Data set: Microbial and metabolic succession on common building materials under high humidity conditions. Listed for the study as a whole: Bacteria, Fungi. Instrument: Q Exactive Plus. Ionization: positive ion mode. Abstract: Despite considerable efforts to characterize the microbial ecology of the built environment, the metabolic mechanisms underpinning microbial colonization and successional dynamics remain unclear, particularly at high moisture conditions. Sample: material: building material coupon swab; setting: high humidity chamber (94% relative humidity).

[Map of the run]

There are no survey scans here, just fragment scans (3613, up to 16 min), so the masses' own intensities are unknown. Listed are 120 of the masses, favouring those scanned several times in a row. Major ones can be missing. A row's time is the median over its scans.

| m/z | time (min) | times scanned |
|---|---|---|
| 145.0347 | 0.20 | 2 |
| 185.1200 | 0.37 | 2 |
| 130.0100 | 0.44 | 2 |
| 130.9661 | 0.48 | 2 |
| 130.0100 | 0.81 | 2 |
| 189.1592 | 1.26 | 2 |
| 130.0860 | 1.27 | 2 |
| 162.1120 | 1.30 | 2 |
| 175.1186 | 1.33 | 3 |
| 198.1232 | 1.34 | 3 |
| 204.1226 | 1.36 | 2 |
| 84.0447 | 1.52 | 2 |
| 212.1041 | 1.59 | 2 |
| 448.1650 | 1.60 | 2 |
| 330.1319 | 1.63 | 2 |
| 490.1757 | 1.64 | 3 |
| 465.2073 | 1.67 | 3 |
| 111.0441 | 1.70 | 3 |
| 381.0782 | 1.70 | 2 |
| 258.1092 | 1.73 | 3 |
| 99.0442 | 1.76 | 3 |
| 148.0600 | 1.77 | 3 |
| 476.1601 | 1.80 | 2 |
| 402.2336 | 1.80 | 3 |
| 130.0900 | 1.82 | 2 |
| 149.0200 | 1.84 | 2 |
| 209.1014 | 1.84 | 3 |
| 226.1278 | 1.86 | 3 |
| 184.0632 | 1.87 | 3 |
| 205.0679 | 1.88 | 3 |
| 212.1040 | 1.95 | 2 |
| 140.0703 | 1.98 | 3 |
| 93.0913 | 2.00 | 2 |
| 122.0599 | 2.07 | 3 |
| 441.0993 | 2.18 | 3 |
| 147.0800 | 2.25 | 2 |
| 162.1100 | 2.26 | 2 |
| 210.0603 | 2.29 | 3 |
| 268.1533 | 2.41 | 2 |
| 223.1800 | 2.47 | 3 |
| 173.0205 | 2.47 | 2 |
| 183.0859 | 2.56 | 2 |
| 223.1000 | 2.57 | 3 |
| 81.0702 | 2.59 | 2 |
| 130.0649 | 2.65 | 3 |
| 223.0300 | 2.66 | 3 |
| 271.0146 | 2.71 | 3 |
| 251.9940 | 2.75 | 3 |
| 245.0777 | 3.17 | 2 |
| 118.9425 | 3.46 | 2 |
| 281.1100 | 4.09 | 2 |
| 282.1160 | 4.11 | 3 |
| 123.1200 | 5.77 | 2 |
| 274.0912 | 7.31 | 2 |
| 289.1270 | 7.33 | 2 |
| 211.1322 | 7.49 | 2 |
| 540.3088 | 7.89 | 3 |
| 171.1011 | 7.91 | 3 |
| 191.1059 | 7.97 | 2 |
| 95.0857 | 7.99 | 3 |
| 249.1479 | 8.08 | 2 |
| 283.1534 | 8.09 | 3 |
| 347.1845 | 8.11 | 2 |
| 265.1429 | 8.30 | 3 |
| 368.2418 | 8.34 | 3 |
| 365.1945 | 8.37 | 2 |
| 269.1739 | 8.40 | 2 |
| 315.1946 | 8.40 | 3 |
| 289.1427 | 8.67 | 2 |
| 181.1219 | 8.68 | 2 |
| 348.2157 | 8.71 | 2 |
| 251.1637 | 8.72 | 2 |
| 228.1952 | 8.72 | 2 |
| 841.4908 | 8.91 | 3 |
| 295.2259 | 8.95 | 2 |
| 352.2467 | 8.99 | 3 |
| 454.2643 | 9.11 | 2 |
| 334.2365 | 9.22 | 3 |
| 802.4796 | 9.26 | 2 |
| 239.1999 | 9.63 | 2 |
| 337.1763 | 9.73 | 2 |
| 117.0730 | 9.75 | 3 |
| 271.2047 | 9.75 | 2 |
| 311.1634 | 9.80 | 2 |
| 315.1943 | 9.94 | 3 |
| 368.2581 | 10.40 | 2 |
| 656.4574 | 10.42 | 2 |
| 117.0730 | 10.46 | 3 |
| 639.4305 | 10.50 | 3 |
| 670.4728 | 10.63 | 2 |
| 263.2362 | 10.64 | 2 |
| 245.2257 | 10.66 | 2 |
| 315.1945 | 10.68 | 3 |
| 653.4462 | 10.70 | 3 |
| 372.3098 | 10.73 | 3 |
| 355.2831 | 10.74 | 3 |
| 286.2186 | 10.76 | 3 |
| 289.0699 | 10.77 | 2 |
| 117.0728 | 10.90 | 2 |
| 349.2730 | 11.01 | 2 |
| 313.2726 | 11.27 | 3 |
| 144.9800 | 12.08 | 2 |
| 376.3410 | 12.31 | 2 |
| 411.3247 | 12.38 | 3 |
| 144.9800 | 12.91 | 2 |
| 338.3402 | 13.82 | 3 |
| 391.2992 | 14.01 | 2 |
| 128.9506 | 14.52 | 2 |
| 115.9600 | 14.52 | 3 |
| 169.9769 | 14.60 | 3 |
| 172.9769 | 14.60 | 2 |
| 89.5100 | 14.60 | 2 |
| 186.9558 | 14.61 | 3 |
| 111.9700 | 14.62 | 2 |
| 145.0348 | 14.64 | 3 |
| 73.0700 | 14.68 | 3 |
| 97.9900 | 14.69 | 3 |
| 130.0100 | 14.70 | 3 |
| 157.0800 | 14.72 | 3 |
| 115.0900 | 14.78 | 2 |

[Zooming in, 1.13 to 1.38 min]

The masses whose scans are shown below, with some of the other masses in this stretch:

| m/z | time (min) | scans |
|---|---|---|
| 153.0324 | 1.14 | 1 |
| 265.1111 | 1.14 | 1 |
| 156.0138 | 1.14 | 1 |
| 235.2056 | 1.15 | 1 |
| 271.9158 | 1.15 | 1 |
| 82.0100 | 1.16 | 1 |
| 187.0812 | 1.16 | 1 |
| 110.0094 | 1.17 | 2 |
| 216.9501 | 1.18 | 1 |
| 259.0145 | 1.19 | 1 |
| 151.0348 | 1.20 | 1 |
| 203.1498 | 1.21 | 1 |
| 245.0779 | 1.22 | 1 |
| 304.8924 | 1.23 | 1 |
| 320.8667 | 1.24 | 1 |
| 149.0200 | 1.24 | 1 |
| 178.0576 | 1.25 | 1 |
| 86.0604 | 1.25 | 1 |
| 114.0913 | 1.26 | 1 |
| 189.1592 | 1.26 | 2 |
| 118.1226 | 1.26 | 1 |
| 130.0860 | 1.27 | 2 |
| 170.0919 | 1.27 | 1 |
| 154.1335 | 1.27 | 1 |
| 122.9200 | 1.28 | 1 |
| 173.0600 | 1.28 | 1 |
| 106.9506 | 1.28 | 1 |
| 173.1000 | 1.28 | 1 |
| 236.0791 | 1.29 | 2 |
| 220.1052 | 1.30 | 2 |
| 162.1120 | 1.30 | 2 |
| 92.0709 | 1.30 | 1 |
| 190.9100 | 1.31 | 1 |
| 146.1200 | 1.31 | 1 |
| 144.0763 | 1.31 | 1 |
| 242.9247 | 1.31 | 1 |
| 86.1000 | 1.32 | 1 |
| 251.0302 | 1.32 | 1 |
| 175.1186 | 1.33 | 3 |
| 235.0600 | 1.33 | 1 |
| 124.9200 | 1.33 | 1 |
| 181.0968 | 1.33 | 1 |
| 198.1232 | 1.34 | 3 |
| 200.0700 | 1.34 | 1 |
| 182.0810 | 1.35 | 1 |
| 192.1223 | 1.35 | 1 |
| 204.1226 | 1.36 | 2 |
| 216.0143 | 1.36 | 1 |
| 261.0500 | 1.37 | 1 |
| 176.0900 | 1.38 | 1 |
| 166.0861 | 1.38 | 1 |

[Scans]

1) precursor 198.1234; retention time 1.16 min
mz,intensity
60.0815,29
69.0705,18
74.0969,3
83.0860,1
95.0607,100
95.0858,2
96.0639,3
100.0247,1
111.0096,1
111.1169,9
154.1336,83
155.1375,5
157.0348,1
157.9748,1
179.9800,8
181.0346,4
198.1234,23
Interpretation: Likely Hercynine, C[N+](C)(C)C(Cc1cnc[nH]1)C(=O)[O-] (C9H15N3O2, [M+H]+). Confidence 0.75.
Fragment ions:
- m/z 60.0815 C3H10N+ protonated trimethylamine
- m/z 69.0705 C5H9+
- m/z 95.0607 C5H7N2+
- m/z 111.1169 C8H15+ (loss of CHN3O2)
- m/z 154.1336 C8H16N3+ (loss of CO2)
- m/z 198.1234 C9H16N3O2+ precursor
Ranked candidates for C9H15N3O2 [M+H]+:
- Hercynine, C[N+](C)(C)C(Cc1cnc[nH]1)C(=O)[O-] 0.75
- not listed 0.25

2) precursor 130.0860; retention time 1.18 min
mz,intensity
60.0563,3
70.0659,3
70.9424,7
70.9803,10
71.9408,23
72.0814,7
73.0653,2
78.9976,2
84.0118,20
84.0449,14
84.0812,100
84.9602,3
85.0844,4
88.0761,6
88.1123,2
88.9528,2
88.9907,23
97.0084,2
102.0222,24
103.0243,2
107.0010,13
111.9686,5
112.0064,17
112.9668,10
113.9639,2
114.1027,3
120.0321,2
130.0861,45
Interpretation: Ion formula C6H12NO2+; adduct and structure open. This scan alone may not settle the call.

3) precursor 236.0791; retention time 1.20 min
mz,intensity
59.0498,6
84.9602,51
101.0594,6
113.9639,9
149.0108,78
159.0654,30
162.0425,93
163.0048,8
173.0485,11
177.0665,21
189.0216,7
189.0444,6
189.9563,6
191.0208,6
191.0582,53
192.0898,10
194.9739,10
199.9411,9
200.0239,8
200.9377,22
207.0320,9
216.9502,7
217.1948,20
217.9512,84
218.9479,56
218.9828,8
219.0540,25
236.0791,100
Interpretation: Appears at about the same time as scan 1, and together they fit one molecule, C9H15N3O2, as [M+H]+ there and [M+K]+ here. From this scan alone: Precursor loses NH3 to 219.0540, CO2 to 192.0898, CH3NO to 191.0582. Small ions: 59.0498 C3H7O+.

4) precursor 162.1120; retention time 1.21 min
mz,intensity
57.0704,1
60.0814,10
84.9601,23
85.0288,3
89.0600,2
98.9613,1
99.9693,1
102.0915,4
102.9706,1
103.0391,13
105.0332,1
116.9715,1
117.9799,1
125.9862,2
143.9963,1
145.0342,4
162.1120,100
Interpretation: Ion formula C7H16NO3+; adduct and structure open. Confidence 1.00. Likely class: Organonitrogen compounds.
Fragment ions:
- m/z 57.0704 C4H9+
- m/z 60.0814 C3H10N+
- m/z 85.0288 C4H5O2+
- m/z 89.0600 C4H9O2+ (loss of C3H7NO)
- m/z 102.0915 C5H12NO+ (loss of C2H4O2)
- m/z 103.0391 C4H7O3+ (loss of C3H9N)
- m/z 162.1120 C7H16NO3+ precursor

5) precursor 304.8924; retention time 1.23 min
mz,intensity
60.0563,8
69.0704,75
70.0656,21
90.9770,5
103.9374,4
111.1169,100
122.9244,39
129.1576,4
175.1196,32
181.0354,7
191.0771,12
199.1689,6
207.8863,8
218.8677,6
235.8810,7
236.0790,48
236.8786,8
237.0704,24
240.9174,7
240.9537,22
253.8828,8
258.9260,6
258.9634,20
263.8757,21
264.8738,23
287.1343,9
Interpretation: Likely inorganic or metal-containing ion. This scan alone may not settle the call. Confidence 0.78.

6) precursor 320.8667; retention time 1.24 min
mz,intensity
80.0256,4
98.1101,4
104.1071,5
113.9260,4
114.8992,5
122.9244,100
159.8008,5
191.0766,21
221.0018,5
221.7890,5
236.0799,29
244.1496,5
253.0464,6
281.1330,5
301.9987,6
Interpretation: Likely inorganic or metal-containing ion. This scan alone may not settle the call. Confidence 0.67.

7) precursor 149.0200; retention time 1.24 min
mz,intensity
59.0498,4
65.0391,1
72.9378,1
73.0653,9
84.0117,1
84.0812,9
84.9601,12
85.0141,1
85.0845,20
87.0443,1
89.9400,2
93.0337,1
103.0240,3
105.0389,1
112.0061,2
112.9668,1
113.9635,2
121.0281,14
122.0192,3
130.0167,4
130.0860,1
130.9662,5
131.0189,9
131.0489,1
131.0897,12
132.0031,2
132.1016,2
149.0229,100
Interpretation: Small ions: 93.0337 C6H5O+.

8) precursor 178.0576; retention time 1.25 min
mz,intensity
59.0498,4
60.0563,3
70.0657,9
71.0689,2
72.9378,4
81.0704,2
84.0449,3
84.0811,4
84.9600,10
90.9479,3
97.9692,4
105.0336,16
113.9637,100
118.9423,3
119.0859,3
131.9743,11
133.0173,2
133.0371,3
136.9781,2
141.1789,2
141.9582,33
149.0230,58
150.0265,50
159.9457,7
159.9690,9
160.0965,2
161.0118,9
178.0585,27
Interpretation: Ion formula probably C10H9O3+. What was isolated is the M+1 isotope of that ion.

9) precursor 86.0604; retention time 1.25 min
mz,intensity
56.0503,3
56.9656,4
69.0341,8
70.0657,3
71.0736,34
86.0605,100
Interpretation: Precursor loses NH3 to 69.0341. Small ions: 70.0657 C4H8N+, 69.0341 C4H5O+, 56.0503 C3H6N+.

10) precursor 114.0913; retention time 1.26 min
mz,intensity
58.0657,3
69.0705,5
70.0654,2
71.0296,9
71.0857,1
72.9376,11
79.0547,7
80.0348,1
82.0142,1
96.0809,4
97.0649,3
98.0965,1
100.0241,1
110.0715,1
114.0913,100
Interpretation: Ion formula C6H12NO+; adduct and structure open. Confidence 1.00.
Fragment ions:
- m/z 58.0657 C3H8N+ (loss of C3H4O)
- m/z 69.0705 C5H9+ (loss of CH3NO)
- m/z 70.0654 C4H8N+ (loss of C2H4O)
- m/z 71.0857 C5H11+ (loss of HNCO)
- m/z 79.0547 C6H7+ (loss of H2O + NH3)
- m/z 96.0809 C6H10N+ (loss of H2O)
- m/z 97.0649 C6H9O+ (loss of NH3)
- m/z 114.0913 C6H12NO+ precursor

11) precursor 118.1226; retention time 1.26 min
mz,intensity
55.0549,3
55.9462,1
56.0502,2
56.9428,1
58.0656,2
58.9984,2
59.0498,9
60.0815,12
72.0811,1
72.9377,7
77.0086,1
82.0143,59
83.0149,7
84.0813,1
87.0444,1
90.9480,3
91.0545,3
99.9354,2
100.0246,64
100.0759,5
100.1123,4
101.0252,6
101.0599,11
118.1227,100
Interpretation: Ion formula C6H16NO+; adduct and structure open. Some main peaks are unassigned, so the spectrum may be mixed.

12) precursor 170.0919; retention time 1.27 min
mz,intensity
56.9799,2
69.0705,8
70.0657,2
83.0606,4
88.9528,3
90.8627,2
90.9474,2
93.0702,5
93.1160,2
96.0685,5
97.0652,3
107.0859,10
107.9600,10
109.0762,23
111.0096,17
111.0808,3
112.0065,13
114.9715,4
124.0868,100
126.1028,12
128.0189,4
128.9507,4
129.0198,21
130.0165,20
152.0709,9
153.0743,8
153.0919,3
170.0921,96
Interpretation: Likely formula C7H11N3O2 ([M+H]+, ion C7H12N3O2+). This scan alone may not settle the call. Confidence 0.90.
Fragment ions:
- m/z 69.0705 C5H9+
- m/z 109.0762 C6H9N2+ (loss of CH3NO2)
- m/z 124.0868 C6H10N3+ (loss of CH2O2)
- m/z 126.1028 C6H12N3+ (loss of CO2)
- m/z 170.0921 C7H12N3O2+ precursor

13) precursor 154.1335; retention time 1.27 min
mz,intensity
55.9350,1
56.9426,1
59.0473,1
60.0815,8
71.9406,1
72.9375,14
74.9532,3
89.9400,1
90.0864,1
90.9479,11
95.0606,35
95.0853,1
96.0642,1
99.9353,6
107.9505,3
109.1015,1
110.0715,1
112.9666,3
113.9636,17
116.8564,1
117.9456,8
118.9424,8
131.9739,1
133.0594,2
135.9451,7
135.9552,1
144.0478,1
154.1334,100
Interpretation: Ion formula probably C8H16N3+. This scan alone may not settle the call.

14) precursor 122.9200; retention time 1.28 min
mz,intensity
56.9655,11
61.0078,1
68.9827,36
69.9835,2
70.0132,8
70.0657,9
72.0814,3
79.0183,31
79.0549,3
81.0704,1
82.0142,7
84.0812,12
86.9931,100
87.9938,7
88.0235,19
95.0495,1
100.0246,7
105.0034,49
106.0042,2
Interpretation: Unknown.

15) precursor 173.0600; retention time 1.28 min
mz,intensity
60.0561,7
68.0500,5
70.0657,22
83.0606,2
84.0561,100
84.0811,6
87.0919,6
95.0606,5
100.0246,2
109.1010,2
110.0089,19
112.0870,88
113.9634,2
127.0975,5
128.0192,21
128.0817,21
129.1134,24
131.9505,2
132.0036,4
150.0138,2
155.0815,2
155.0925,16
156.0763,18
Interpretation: Small ions: 128.0817 C5H10N3O+, 112.0870 C5H10N3+, 84.0811 C5H10N+, 70.0657 C4H8N+. Often a marker: 70.0657 (proline immonium); isomers are possible.

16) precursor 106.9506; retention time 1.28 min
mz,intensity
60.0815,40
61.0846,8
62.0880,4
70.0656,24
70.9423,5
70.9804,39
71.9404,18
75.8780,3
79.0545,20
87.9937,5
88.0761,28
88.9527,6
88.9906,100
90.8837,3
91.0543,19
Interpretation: Unknown.

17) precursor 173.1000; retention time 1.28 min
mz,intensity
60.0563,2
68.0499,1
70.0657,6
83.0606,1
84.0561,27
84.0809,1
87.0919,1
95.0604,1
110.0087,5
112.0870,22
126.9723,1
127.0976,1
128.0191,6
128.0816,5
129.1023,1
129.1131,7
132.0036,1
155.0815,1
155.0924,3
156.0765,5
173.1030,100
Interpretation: Likely formula C6H12N4O2 ([M+H]+, ion C6H13N4O2+). Confidence 0.89.
Fragment ions:
- m/z 70.0657 C4H8N+
- m/z 84.0561 C3H6N3+ (loss of C3H7NO2)
- m/z 87.0919 C4H11N2+ (loss of C2H2N2O2)
- m/z 112.0870 C5H10N3+ (loss of CH3NO2)
- m/z 127.0976 C5H11N4+ (loss of CH2O2)
- m/z 128.0816 C5H10N3O+ (loss of CH3NO)
- m/z 129.1131 C5H13N4+ (loss of CO2)
- m/z 155.0924 C6H11N4O+ (loss of H2O)
- m/z 156.0765 C6H10N3O2+ (loss of NH3)
- m/z 173.1030 C6H13N4O2+ precursor
Ranked candidates for C6H12N4O2 [M+H]+:
- Capreomycidin, NC1=NCCC(C(N)C(=O)O)N1 0.12
- N=C1NC(CCN)C(C(=O)O)N1 (in silico) 0.03
- not listed 0.85

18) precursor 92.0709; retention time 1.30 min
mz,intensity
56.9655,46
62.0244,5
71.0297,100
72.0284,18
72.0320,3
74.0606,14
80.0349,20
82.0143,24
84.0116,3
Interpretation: Precursor loses H2O to 74.0606. Small ions: 74.0606 C3H8NO+.

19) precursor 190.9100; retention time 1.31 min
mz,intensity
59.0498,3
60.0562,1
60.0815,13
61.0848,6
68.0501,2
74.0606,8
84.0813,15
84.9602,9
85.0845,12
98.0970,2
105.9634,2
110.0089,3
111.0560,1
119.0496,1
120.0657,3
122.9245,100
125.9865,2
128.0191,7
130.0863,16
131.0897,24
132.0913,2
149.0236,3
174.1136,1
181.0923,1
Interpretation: Unassigned.

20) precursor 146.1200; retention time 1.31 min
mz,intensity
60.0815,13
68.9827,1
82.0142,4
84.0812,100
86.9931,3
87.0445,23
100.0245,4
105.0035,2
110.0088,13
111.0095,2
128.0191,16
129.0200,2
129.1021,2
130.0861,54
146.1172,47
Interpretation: Ion formula C7H16NO2+; adduct and structure open. Confidence 0.90.
Fragment ions:
- m/z 60.0815 C3H10N+ (loss of C4H6O2)
- m/z 84.0812 C5H10N+ (loss of C2H6O2)
- m/z 87.0445 C4H7O2+ (loss of C3H9N)
- m/z 130.0861 C6H12NO2+ (loss of CH4)
- m/z 146.1172 C7H16NO2+ precursor

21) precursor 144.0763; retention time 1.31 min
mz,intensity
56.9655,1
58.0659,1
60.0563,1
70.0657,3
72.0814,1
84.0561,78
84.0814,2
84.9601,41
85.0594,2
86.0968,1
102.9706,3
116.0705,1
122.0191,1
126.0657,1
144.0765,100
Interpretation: Ion formula probably C5H10N3O2+. Confidence 0.58.
Fragment ions:
- m/z 84.0561 C3H6N3+ (loss of C2H4O2)
- m/z 144.0765 C5H10N3O2+ precursor
Ranked candidates for C5H9N3O2 [M+H]+:
- 2-[(4R)-2-iminoimidazolidin-4-yl]acetic acid, N=C1NCC(CC(=O)O)N1 0.18
- not listed 0.82

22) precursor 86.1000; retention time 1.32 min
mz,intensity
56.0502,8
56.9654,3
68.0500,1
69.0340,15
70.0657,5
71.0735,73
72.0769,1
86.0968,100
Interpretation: Unassigned.

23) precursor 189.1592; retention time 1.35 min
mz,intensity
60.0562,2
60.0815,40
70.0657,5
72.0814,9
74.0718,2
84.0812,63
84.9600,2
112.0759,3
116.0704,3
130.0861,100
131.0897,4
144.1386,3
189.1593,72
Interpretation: Level 2: Nepsilon,nepsilon,nepsilon-trimethyllysine | C9H20N2O2 | [M+H]+ | C[N+](C)(C)CCCCC(N)C(=O)[O-]. (Carboxylic acids and derivatives).
Fragment ions:
- m/z 60.0815 C3H10N+ protonated trimethylamine
- m/z 84.0812 C5H10N+
- m/z 130.0861 C6H12NO2+ (loss of C3H9N)
- m/z 144.1386 C8H18NO+ (loss of CH3NO)
- m/z 189.1593 C9H21N2O2+ precursor

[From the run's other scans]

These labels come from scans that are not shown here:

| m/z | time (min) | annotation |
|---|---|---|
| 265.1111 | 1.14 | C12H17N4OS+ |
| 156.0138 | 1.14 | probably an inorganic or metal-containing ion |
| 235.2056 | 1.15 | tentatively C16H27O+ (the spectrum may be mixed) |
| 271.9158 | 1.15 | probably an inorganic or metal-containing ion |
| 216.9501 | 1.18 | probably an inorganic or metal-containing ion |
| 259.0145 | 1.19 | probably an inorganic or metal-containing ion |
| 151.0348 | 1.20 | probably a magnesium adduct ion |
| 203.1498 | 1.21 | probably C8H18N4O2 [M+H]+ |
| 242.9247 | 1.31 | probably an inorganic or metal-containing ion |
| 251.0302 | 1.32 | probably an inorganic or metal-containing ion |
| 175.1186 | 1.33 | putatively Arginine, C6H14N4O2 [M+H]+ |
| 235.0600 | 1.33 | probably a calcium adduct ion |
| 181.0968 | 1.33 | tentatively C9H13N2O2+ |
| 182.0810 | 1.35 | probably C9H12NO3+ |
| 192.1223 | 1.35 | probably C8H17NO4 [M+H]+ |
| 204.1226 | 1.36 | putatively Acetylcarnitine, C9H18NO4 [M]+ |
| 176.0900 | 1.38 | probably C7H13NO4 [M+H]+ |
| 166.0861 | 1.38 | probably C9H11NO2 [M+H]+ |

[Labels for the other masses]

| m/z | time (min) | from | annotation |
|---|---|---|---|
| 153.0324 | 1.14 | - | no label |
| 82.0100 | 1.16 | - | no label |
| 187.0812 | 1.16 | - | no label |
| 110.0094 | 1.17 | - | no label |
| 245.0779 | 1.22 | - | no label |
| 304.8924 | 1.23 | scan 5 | probably an inorganic or metal-containing ion |
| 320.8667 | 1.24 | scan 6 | probably an inorganic or metal-containing ion |
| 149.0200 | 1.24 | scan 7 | no label |
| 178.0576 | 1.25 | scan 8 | perhaps an isotope peak of C10H9O3+ |
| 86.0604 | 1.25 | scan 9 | no label |
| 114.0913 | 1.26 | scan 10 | C6H12NO+ |
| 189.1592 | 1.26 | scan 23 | putatively Nepsilon,nepsilon,nepsilon-trimethyllysine, C9H20N2O2 [M+H]+ |
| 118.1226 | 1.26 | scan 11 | probably C6H16NO+ (the spectrum may be mixed) |
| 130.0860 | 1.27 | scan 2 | probably C6H12NO2+ |
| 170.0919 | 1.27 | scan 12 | probably C7H11N3O2 [M+H]+ |
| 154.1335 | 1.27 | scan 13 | tentatively C8H16N3+ |
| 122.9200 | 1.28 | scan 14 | no label |
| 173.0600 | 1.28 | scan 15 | no label |
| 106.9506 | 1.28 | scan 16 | no label |
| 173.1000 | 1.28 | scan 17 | probably C6H12N4O2 [M+H]+ |
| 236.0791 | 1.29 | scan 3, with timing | probably [M+K]+ of the molecule that gives 198.1232 (likely Hercynine) |
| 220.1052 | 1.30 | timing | probably [M+Na]+ of the molecule that gives 198.1232 (likely Hercynine) |
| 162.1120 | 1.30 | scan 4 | C7H16NO3+ |
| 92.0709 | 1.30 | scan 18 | no label |
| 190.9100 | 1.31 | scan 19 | no label |
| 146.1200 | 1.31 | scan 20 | C7H16NO2+ |
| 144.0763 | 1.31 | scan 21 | tentatively C5H10N3O2+ |
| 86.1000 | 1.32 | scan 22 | no label |
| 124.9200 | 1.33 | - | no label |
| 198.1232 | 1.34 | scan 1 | likely Hercynine, C9H15N3O2 [M+H]+ |
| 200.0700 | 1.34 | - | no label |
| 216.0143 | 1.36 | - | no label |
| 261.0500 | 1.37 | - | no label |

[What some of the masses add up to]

- At 1.34 min, 3 masses probably come from one molecule, likely Hercynine (C9H15N3O2): 198.1232 [M+H]+, 220.1052 [M+Na]+ and 236.0791 [M+K]+.